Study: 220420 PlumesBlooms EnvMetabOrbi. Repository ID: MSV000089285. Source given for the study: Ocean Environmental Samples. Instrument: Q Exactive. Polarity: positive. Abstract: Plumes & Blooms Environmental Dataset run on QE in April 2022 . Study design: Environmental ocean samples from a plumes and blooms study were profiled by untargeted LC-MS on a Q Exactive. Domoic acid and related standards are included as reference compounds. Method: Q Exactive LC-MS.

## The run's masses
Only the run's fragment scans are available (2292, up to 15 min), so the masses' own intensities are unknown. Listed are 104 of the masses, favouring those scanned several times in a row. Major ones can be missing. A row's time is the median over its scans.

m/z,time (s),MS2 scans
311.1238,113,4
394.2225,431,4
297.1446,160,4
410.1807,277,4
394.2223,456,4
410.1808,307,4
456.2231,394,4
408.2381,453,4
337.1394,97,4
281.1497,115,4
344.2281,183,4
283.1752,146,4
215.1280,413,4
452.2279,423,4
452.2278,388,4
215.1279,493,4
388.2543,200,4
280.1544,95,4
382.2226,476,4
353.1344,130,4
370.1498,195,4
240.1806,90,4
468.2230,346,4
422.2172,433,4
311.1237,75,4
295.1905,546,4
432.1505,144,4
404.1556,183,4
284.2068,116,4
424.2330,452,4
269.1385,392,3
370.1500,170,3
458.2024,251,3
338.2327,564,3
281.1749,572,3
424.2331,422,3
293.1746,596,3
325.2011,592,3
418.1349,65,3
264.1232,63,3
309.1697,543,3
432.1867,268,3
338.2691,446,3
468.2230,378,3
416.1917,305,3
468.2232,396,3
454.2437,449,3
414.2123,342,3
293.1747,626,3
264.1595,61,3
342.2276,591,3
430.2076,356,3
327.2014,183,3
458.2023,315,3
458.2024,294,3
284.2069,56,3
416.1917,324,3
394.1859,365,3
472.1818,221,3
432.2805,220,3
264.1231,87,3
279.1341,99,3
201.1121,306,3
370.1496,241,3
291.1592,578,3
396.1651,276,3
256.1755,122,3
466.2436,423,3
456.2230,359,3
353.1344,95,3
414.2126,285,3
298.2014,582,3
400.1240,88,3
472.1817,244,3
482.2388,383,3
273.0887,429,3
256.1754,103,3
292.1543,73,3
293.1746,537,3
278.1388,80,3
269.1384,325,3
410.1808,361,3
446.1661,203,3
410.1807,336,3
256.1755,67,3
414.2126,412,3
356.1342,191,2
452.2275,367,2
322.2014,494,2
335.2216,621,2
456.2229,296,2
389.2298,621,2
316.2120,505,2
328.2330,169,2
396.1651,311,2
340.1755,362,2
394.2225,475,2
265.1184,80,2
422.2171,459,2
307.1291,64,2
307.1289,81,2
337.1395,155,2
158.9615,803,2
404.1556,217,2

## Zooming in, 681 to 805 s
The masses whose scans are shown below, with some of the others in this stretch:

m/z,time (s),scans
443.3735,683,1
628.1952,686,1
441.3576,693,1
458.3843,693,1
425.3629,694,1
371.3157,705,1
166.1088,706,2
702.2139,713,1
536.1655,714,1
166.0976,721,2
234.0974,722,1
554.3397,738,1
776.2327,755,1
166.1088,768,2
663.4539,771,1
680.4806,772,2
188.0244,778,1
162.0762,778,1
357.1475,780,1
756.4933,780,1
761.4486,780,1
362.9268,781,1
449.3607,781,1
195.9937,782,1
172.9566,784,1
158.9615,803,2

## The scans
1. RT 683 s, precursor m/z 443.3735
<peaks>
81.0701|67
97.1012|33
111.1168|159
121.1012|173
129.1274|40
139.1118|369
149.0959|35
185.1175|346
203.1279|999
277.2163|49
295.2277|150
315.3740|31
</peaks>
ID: Likely formula C26H50O5 ([M+H]+, ion C26H51O5+). Confidence 0.95. Likely class: Fatty Acyls.

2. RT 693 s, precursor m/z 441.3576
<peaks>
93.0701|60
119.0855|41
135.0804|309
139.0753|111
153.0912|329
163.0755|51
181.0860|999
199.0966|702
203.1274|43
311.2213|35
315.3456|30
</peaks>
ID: Likely formula C26H48O5 ([M+H]+, ion C26H49O5+). Confidence 0.88.

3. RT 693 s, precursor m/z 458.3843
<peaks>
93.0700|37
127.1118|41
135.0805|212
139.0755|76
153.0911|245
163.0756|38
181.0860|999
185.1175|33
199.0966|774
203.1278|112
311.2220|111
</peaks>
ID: Appears at about the same time as scan 2, and the two masses fit one molecule, C26H48O5, as [M+H]+ there and [M+NH4]+ here. So this ion is probably C26H52NO5+.

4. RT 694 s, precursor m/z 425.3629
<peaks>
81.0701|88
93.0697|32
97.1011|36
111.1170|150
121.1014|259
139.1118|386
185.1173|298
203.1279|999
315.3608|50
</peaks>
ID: Likely formula C26H48O4 ([M+H]+, ion C26H49O4+). Confidence 0.88. Likely class: Fatty Acyls.

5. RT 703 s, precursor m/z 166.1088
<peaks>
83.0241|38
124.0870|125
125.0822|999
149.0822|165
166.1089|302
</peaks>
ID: The ion is C7H12N5+. Confidence 1.00.

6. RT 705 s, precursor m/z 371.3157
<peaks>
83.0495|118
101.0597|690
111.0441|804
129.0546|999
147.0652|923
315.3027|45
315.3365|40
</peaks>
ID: Formula C22H42O4, ion [M+H]+. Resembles Di(2-ethylhexyl) adipate (CCCCC(CC)COC(=O)CCCCC(=O)OCC(CC)CCCC) but not peak for peak; possibly an isomer. (Lipids and lipid-like molecules > Fatty Acyls)

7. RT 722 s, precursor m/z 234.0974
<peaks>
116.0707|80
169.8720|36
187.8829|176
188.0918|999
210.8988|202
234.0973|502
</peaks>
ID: Assigned ions: 188.0918 C8H14NO4+, 116.0707 C5H10NO2+. Likely formula C9H15NO6 ([M+H]+, ion C9H16NO6+). Confidence 0.96. Likely class: Carboxylic acids and derivatives.
Ranked candidates for C9H15NO6 [M+H]+:
2-[bis(1-carboxyethyl)amino]propanoic acid, CC(C(=O)O)N(C(C)C(=O)O)C(C)C(=O)O (0.21)
2-[[(1S)-1-carboxyethyl]amino]hexanedioic acid, CC(NC(CCCC(=O)O)C(=O)O)C(=O)O (0.08)
not listed (0.71)

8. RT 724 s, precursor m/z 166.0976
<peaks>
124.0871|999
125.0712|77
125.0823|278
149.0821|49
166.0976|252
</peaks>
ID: Likely formula C8H11N3O ([M+H]+, ion C8H12N3O+). Confidence 0.99. Likely class: Organonitrogen compounds.
Ranked candidates for C8H11N3O [M+H]+:
N-(2,5-dimethylpyrimidin-4-yl)acetamide, CC(=O)Nc1nc(C)ncc1C (in silico) (0.08)
N-(2,6-dimethylpyrimidin-4-yl)acetamide, CC(=O)Nc1cc(C)nc(C)n1 (in silico) (0.06)
N-(4,6-dimethylpyrimidin-2-yl)acetamide, CC(=O)Nc1nc(C)cc(C)n1 (0.06)
not listed (0.80)

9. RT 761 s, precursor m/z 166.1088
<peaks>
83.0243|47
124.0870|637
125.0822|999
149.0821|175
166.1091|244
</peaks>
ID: The ion is C7H12N5+. Confidence 1.00.

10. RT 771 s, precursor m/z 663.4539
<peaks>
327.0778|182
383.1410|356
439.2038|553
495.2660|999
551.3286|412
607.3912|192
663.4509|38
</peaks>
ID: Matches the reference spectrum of Tris(2,4-di-tert-butylphenyl)phosphate. Formula C42H63O4P, ion [M+H]+, structure c1(C(C)(C)C)ccc(OP(=O)(Oc2ccc(C(C)(C)C)cc2C(C)(C)C)Oc2ccc(C(C)(C)C)cc2C(C)(C)C)c(C(C)(C)C)c1. Class: Organic phosphoric acids and derivatives.

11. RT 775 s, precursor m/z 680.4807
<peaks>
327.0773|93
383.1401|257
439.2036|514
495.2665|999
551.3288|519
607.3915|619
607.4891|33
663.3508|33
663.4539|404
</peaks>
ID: Appears at about the same time as scan 10, and the two masses fit one molecule, C42H63O4P, as [M+H]+ there and [M+NH4]+ here. Losses from the precursor: NH3 to 663.4539. [M+NH4]+ of C42H63O4P, probably Tris(2,4-di-tert-butylphenyl)phosphate, CC(C)(C)c1ccc(OP(=O)(Oc2ccc(C(C)(C)C)cc2C(C)(C)C)Oc2ccc(C(C)(C)C)cc2C(C)(C)C)c(C(C)(C)C)c1. Confidence 0.84. Likely class: Organic phosphoric acids and derivatives.
Ranked candidates for C42H63O4P [M+NH4]+:
Tris(2,4-di-tert-butylphenyl)phosphate, CC(C)(C)c1ccc(OP(=O)(Oc2ccc(C(C)(C)C)cc2C(C)(C)C)Oc2ccc(C(C)(C)C)cc2C(C)(C)C)c(C(C)(C)C)c1 (0.84)
not listed (0.16)

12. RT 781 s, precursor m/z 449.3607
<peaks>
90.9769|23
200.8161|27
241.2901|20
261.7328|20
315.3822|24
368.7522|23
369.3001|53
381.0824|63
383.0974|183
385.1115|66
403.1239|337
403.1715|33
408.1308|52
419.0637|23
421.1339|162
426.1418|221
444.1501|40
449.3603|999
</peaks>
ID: The ion is C26H50NaO4+. Another ion of the same compound would help confirm this.

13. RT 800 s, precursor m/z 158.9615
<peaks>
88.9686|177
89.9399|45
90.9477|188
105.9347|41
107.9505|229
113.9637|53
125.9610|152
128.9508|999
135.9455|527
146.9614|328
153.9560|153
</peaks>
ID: Reads as salt cluster ion. Confidence 0.80.

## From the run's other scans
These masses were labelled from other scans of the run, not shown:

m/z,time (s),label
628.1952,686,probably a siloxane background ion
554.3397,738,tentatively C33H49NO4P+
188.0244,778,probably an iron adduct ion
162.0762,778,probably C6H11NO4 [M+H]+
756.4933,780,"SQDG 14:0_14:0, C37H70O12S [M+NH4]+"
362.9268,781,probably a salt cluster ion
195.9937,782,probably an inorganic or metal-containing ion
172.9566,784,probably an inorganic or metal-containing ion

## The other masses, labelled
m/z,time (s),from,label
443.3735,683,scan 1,probably C26H50O5 [M+H]+
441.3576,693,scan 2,probably C26H48O5 [M+H]+
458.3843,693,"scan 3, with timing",probably [M+NH4]+ of the molecule that gives 441.3576 (C26H48O5)
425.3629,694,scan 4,probably C26H48O4 [M+H]+
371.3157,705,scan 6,"tentatively Di(2-ethylhexyl) adipate or an isomer, C22H42O4 [M+H]+, usually a lab contaminant"
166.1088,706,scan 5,C7H12N5+
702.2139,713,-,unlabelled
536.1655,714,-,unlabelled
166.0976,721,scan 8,probably C8H11N3O [M+H]+
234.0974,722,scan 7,probably C9H15NO6 [M+H]+
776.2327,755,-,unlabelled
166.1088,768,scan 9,C7H12N5+
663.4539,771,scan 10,"putatively Tris(2,4-di-tert-butylphenyl)phosphate, C42H63O4P [M+H]+, usually a lab contaminant"
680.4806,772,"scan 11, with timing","probably [M+NH4]+ of the molecule that gives 663.4539 (putatively Tris(2,4-di-tert-butylphenyl)phosphate), usually a lab contaminant"
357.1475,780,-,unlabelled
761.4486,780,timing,probably [M+Na]+ of the molecule that gives 756.4933 (SQDG 14:0_14:0)
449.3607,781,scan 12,probably C26H50NaO4+
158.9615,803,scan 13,probably a salt cluster ion

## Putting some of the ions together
- At 693 s, 2 masses probably come from one molecule, C26H48O5: 441.3576 [M+H]+ and 458.3843 [M+NH4]+.
- At 771 s, 2 masses probably come from one molecule, putatively Tris(2,4-di-tert-butylphenyl)phosphate (C42H63O4P), usually a lab contaminant: 663.4539 [M+H]+ and 680.4806 [M+NH4]+.
- At 780 s, 2 masses probably come from one molecule, SQDG 14:0_14:0 (C37H70O12S): 756.4933 [M+NH4]+ and 761.4486 [M+Na]+.